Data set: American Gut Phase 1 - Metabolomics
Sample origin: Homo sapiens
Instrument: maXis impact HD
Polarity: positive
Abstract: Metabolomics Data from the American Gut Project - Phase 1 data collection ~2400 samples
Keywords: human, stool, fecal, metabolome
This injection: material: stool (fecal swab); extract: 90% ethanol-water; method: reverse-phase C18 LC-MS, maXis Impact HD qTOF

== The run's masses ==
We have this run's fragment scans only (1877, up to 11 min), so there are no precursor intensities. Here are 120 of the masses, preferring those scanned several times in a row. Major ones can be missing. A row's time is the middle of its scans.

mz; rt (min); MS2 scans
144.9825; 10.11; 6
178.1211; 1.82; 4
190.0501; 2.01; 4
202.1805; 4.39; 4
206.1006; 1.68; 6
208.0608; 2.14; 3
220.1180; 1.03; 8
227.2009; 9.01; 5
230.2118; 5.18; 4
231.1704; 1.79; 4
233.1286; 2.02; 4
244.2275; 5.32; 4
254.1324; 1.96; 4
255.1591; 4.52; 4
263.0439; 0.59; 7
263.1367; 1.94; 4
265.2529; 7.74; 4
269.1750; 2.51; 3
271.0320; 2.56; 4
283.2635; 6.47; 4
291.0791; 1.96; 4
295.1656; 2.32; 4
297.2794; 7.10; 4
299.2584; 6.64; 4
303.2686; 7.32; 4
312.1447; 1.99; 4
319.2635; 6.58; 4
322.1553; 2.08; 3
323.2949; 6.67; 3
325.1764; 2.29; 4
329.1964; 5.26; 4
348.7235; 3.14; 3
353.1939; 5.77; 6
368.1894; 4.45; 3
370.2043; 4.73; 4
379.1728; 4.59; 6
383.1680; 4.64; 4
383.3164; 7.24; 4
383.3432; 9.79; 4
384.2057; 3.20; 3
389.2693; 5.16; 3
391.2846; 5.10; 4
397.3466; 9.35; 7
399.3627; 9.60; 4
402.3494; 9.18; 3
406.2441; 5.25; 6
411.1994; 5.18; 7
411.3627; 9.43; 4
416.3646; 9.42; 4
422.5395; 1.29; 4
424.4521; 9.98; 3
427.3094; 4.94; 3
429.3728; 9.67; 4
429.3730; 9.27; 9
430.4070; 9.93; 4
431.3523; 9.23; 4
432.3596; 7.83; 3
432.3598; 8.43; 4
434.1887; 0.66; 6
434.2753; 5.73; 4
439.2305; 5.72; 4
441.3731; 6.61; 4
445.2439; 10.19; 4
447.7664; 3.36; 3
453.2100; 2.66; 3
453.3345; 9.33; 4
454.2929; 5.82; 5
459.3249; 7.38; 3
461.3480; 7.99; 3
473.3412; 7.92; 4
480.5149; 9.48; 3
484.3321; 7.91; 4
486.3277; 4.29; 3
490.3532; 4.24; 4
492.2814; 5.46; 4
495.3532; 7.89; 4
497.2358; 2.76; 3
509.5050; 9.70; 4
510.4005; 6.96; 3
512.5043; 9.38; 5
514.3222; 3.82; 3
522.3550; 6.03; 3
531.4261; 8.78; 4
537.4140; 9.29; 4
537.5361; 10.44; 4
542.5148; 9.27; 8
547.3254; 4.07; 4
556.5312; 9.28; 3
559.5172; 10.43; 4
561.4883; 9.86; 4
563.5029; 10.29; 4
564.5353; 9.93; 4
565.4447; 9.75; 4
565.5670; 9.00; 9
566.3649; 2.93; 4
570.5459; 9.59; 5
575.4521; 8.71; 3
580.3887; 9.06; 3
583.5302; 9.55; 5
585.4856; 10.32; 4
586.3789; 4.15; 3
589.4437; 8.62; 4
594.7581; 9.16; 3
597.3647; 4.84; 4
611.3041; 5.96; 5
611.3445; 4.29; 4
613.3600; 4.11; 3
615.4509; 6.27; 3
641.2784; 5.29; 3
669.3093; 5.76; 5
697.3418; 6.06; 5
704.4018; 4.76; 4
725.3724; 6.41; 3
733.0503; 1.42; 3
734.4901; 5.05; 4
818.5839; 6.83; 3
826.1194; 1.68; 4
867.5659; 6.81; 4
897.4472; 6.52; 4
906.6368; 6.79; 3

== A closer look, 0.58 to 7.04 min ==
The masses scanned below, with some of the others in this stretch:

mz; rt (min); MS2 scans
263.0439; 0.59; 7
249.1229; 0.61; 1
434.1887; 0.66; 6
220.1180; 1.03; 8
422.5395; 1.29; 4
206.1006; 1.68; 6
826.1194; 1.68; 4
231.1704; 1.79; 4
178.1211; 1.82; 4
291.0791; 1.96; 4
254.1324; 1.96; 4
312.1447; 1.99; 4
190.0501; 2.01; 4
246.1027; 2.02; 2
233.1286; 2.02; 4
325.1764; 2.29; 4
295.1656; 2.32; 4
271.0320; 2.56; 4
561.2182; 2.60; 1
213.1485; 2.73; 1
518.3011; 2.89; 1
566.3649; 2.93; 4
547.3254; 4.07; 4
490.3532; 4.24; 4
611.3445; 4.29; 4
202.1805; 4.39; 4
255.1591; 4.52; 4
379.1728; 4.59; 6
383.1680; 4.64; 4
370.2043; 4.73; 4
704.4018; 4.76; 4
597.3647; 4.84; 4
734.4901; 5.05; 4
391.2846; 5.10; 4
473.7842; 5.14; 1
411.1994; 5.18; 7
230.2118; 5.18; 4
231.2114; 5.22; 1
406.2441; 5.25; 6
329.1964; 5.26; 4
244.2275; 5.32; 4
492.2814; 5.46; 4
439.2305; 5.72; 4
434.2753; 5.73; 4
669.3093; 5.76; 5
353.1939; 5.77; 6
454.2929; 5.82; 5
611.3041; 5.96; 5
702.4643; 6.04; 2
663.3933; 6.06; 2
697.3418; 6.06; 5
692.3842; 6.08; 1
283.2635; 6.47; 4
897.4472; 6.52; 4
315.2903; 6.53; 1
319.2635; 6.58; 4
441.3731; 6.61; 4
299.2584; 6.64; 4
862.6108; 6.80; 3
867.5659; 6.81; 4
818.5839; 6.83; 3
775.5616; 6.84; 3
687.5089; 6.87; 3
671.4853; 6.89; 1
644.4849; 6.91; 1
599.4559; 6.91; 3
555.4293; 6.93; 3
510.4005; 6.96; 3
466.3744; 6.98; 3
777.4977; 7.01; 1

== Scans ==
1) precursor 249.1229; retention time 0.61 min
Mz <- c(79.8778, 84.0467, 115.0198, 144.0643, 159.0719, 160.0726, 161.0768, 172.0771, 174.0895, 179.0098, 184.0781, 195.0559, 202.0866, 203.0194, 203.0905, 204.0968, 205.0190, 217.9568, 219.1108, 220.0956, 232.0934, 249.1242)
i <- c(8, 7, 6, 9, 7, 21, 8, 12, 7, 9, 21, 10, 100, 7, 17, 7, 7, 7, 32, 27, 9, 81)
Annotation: Ion formula probably C13H17N2O3+. (p = 0.83).
Fragment ions: m/z 249.1242 C13H17N2O3+ (precursor); m/z 220.0956 C12H14NO3+; m/z 202.0866 C12H12NO2+; m/z 144.0643 C6H10NO3+

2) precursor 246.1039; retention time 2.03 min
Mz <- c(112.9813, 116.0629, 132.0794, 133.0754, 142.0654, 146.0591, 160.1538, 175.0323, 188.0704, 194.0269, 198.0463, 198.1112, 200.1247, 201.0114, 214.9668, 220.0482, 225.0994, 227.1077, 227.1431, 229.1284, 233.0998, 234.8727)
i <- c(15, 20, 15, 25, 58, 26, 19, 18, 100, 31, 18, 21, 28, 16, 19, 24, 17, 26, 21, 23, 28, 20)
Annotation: By mass alone: 142.0654 C10H8N+, 133.0754 C8H9N2+.

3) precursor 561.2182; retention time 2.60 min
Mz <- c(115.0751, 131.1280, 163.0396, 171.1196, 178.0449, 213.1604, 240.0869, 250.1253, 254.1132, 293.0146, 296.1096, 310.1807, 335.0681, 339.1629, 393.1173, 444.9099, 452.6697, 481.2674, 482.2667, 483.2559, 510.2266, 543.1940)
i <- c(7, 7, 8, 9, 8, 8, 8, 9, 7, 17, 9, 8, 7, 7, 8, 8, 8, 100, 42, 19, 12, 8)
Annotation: By mass alone: 131.1280 C5H15N4+.

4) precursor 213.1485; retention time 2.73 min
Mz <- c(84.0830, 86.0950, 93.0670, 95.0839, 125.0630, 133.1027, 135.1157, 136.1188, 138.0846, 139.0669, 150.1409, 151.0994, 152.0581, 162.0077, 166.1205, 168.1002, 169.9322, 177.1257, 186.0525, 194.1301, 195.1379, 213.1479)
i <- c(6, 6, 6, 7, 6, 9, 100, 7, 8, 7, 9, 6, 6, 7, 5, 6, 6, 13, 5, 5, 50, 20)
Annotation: Likely formula C12H20O3 ([M+H]+, ion C12H21O3+). This scan alone may not settle the call. (p = 0.91).
Structure candidates for C12H20O3 [M+H]+, most likely first: cucurbic acid, CCC=CCC1C(O)CCC1CC(=O)O, p=44%; CCC=CCC1CCC(O)C1CC(=O)O, p=4%; CCCCCC12OC(=O)CC1CCC2O, p=3%; none of these, p=49%
Fragment ions: m/z 213.1479 C12H21O3+ (precursor); m/z 195.1379 C12H19O2+; m/z 135.1157 C10H15+

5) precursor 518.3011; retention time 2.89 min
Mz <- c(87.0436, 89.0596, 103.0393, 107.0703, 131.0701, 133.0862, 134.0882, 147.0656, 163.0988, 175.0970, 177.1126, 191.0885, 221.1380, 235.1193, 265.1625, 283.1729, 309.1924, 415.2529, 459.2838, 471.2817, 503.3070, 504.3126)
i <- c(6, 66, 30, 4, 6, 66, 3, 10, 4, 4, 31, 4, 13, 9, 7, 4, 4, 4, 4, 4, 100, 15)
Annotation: By mass alone: 133.0862 C6H13O3+, 103.0393 C4H7O3+, 89.0596 C4H9O2+, 87.0436 C4H7O2+.

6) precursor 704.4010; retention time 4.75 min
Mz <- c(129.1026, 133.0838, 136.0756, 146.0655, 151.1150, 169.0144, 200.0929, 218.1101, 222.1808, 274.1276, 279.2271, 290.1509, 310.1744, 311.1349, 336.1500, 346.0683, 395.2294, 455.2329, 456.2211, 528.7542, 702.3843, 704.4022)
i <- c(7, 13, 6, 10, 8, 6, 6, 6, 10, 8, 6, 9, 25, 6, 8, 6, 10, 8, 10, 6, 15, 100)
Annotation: By mass alone: 136.0756 C8H10NO+, 129.1026 C6H13N2O+.

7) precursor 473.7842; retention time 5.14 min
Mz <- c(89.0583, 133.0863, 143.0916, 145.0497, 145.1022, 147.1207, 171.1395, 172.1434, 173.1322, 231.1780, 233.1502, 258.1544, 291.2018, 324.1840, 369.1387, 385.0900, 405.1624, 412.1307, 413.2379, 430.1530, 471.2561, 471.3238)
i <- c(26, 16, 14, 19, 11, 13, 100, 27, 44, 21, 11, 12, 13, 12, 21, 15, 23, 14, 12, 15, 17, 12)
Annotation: By mass alone: 173.1322 C13H17+, 143.0916 C5H11N4O+, 133.0863 C6H13O3+.

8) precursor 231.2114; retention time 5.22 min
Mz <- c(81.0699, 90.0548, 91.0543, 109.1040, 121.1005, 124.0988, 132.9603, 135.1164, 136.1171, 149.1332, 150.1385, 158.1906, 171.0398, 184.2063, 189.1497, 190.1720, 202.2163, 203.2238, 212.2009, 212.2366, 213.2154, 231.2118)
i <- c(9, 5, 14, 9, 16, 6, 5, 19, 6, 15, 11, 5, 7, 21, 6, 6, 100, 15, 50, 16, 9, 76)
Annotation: The ion is C17H27+. This scan alone may not settle the call.

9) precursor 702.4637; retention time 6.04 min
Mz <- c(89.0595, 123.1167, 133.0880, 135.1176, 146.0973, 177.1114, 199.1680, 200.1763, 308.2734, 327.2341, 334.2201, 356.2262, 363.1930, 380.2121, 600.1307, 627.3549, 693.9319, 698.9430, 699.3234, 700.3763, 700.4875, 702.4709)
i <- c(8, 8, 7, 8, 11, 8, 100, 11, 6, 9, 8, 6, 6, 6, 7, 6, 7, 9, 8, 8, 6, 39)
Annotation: Ion formula probably C33H68NO14+. (p = 0.61).
Fragment ions: m/z 363.1930 C24H27O3+; m/z 356.2262 C15H34NO8+; m/z 334.2201 C16H32NO6+; m/z 199.1680 C12H23O2+; m/z 177.1114 C8H17O4+; m/z 135.1176 C10H15+; m/z 123.1167 C9H15+; m/z 89.0595 C4H9O2+

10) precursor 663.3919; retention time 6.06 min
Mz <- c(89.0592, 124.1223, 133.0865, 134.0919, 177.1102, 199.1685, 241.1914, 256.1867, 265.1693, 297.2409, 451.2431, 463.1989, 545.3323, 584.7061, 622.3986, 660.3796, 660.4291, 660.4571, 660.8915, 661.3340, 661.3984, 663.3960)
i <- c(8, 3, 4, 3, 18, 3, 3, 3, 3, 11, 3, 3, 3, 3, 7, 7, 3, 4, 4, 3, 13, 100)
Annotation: Ion formula probably C33H59O13+. This scan alone may not settle the call.

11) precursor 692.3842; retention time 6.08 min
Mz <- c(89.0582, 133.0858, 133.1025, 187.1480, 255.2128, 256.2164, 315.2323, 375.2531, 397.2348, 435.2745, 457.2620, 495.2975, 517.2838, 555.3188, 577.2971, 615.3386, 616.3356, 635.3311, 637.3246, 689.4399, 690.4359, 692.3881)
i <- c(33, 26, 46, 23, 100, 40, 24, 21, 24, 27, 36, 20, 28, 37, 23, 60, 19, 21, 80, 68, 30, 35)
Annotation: Ion formula probably C33H58NO14+. This scan alone may not settle the call.

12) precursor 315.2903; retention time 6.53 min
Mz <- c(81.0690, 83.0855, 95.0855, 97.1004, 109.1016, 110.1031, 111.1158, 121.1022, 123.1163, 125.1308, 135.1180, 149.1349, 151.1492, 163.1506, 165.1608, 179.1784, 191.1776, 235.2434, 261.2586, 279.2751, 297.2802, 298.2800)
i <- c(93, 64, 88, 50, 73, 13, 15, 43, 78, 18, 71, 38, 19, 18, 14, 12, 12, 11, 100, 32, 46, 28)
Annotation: Likely formula C19H38O3 ([M+H]+, ion C19H39O3+). (p = 0.90).
Fragment ions: m/z 261.2586 C19H33+; m/z 123.1163 C9H15+; m/z 111.1158 C8H15+; m/z 109.1016 C8H13+; m/z 97.1004 C7H13+; m/z 95.0855 C7H11+; m/z 83.0855 C6H11+; m/z 81.0690 C6H9+

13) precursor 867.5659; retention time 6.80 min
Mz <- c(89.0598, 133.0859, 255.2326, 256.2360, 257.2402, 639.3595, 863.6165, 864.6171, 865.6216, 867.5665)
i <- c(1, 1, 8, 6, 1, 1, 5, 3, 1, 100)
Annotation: Ion formula probably C42H84NaO16+. Another ion of the same compound would help confirm this.

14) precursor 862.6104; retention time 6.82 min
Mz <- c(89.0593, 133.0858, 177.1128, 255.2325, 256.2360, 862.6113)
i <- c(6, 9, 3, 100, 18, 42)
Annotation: Likely CCCCCCCCCCCCCC(=O)OCCOCCOCCOCCOCCOCCOCCOCCOCCOCCOCCOCCOCCOCCO or a close isomer (C42H84O16, [M+NH4]+). (p = 0.78). Class: Fatty Acyls.
Fragment ions: m/z 862.6113 C42H88NO16+ (precursor); m/z 255.2325 C16H31O2+; m/z 133.0858 C6H13O3+; m/z 89.0593 C4H9O2+

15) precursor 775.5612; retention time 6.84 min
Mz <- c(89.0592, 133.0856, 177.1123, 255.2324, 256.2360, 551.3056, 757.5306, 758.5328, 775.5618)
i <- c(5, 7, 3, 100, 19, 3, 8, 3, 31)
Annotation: Ion formula probably C39H81O14+. The selected precursor is its M+2 isotope peak. (p = 0.66)

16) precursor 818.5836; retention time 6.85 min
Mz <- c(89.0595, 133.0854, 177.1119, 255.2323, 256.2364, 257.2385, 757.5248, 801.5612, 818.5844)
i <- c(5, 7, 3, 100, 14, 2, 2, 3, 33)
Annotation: Likely CCCCCCCCCCCCCC(=O)OCCOCCOCCOCCOCCOCCOCCOCCOCCOCCOCCOCCOCCO or a close isomer (C40H80O15, [M+NH4]+). (p = 0.78).
Fragment ions: m/z 818.5844 C40H84NO15+ (precursor); m/z 255.2323 C16H31O2+; m/z 133.0854 C6H13O3+; m/z 89.0595 C4H9O2+

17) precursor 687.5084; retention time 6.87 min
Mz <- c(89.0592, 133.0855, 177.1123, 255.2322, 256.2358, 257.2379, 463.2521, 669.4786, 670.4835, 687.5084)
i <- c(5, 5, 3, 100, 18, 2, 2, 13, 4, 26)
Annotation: Likely formula C35H72O12 ([M+H]+, ion C35H73O12+). The selected precursor is its M+2 isotope peak. (p = 0.71)

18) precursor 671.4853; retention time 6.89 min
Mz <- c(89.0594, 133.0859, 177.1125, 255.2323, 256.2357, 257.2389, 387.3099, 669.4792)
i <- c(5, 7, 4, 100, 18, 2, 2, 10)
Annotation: Ion formula probably C36H72KO8+. (p = 0.70).
Structure candidates for C36H72O8 [M+K]+, most likely first: CCCCCCCCCCCCCC(=O)OCCOCCOCCOCCOCCOCCOCCCCCCCCCC (in silico), p=17%; none of these, p=83%
Fragment ions: m/z 255.2323 C16H31O2+

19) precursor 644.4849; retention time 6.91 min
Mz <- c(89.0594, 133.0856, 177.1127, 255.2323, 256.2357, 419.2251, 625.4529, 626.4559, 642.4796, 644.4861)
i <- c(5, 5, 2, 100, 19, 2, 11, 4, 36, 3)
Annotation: Ion formula probably C34H71KNO7+. Another ion of the same compound would help confirm this. (p = 0.71).
Fragment ions: m/z 255.2323 C16H31O2+

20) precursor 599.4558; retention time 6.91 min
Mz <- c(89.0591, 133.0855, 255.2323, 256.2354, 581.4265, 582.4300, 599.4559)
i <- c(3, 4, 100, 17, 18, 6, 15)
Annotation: Ion formula probably C31H65O10+. The selected precursor is its M+2 isotope peak. (p = 0.61)

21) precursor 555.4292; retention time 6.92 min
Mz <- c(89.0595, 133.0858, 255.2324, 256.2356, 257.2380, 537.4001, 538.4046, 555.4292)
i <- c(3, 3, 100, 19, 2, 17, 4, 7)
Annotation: Ion formula probably C29H61O9+. The selected precursor is its M+2 isotope peak. (p = 0.70)

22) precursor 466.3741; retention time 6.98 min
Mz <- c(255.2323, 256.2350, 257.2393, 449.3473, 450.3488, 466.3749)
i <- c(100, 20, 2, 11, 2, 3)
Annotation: [M+NH4]+ of C24H48O7; a weak lead is CCCCCCCCCCCCCC(=O)OCCOCCOCCOCCOCCO or something close to it. (p = 0.67).
Fragment ions: m/z 466.3749 C24H52NO7+ (precursor); m/z 449.3473 C24H49O7+; m/z 255.2323 C16H31O2+

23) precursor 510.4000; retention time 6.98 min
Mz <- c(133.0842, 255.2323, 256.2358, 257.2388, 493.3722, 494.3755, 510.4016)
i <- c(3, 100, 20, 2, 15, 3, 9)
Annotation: [M+NH4]+ of C26H52O8; a weak lead is CCCCCCCCCCCCCC(=O)OCCOCCOCCOCCOCCOCCO or something close to it. (p = 0.60).
Fragment ions: m/z 510.4016 C26H56NO8+ (precursor); m/z 493.3722 C26H53O8+; m/z 255.2323 C16H31O2+

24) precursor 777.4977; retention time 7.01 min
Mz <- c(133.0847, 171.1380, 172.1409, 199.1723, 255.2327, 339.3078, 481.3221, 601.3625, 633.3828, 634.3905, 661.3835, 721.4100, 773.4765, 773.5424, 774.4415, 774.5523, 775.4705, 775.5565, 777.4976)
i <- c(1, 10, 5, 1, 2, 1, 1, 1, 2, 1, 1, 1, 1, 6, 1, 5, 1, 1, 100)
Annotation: Ion formula probably C38H74NaO14+.

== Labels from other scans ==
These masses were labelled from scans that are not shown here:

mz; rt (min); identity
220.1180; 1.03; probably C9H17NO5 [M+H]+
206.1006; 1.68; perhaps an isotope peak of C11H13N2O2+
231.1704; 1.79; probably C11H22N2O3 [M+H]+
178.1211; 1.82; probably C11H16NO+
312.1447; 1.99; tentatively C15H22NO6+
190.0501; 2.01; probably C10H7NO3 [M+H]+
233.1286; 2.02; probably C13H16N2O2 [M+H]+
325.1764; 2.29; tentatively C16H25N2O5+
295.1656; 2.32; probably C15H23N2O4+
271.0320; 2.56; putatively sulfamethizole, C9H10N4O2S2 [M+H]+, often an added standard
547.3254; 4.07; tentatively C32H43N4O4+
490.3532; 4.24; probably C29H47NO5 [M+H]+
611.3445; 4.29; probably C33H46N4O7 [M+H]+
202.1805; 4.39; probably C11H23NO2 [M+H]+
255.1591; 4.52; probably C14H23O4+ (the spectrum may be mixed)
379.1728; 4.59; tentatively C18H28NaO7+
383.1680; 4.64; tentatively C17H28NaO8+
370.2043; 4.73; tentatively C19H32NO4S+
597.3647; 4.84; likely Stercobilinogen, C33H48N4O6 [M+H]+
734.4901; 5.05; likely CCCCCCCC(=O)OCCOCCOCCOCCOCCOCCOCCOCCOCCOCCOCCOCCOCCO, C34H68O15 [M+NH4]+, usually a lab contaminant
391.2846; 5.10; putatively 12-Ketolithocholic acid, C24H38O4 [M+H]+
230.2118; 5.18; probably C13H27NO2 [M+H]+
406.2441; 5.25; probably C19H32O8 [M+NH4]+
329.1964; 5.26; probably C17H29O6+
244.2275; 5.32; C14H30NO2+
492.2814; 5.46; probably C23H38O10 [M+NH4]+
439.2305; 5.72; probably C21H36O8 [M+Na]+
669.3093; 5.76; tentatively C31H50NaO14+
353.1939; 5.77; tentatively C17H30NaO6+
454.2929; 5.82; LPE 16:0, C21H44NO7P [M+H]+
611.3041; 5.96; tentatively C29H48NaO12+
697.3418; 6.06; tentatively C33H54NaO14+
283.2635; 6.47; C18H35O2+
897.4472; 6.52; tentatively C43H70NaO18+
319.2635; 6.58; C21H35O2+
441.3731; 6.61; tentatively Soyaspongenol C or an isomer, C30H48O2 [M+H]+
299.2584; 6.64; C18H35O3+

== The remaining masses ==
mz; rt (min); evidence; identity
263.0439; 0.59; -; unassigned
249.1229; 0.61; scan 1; tentatively C13H17N2O3+
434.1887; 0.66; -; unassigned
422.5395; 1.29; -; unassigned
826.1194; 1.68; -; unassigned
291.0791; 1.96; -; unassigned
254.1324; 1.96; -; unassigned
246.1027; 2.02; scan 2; unassigned
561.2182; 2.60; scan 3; unassigned
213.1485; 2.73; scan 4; probably C12H20O3 [M+H]+
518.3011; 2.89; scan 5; unassigned
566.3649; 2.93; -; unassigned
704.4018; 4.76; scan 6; unassigned
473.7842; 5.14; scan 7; unassigned
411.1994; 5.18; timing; probably [M+Na]+ of the molecule that gives 406.2441 (C19H32O8)
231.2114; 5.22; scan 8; probably C17H27+
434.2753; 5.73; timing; probably [M+NH4]+ of the molecule that gives 439.2305 (C21H36O8)
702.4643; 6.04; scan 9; tentatively C33H68NO14+
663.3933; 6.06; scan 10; tentatively C33H59O13+
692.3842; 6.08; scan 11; tentatively C33H58NO14+
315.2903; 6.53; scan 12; probably C19H38O3 [M+H]+
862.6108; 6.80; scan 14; likely CCCCCCCCCCCCCC(=O)OCCOCCOCCOCCOCCOCCOCCOCCOCCOCCOCCOCCOCCOCCO or an isomer, C42H84O16 [M+NH4]+, usually a lab contaminant
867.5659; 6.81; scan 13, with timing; probably [M+Na]+ of the molecule that gives 862.6108 (C42H84O16), usually a lab contaminant
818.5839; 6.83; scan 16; likely CCCCCCCCCCCCCC(=O)OCCOCCOCCOCCOCCOCCOCCOCCOCCOCCOCCOCCOCCO or an isomer, C40H80O15 [M+NH4]+, usually a lab contaminant
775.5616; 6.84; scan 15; perhaps an isotope peak of C39H81O14+
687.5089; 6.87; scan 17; perhaps an isotope peak of C35H73O12+
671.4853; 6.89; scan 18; tentatively C36H72KO8+
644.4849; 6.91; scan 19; tentatively C34H71KNO7+
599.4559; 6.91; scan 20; perhaps an isotope peak of C31H65O10+
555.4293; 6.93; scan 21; perhaps an isotope peak of C29H61O9+
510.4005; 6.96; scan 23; tentatively CCCCCCCCCCCCCC(=O)OCCOCCOCCOCCOCCOCCO or an isomer, C26H52O8 [M+NH4]+, usually a lab contaminant
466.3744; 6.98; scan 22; tentatively CCCCCCCCCCCCCC(=O)OCCOCCOCCOCCOCCO or an isomer, C24H48O7 [M+NH4]+, usually a lab contaminant
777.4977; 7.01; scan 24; tentatively C38H74NaO14+

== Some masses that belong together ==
- At 5.25 min, 2 masses probably come from one molecule, C19H32O8: 406.2441 [M+NH4]+ and 411.1994 [M+Na]+.
- At 5.72 min, 2 masses probably come from one molecule, C21H36O8: 439.2305 [M+Na]+ and 434.2753 [M+NH4]+.
- At 6.80 min, 2 masses probably come from one molecule, likely CCCCCCCCCCCCCC(=O)OCCOCCOCCOCCOCCOCCOCCOCCOCCOCCOCCOCCOCCOCCO or an isomer (C42H84O16), usually a lab contaminant: 862.6108 [M+NH4]+ and 867.5659 [M+Na]+.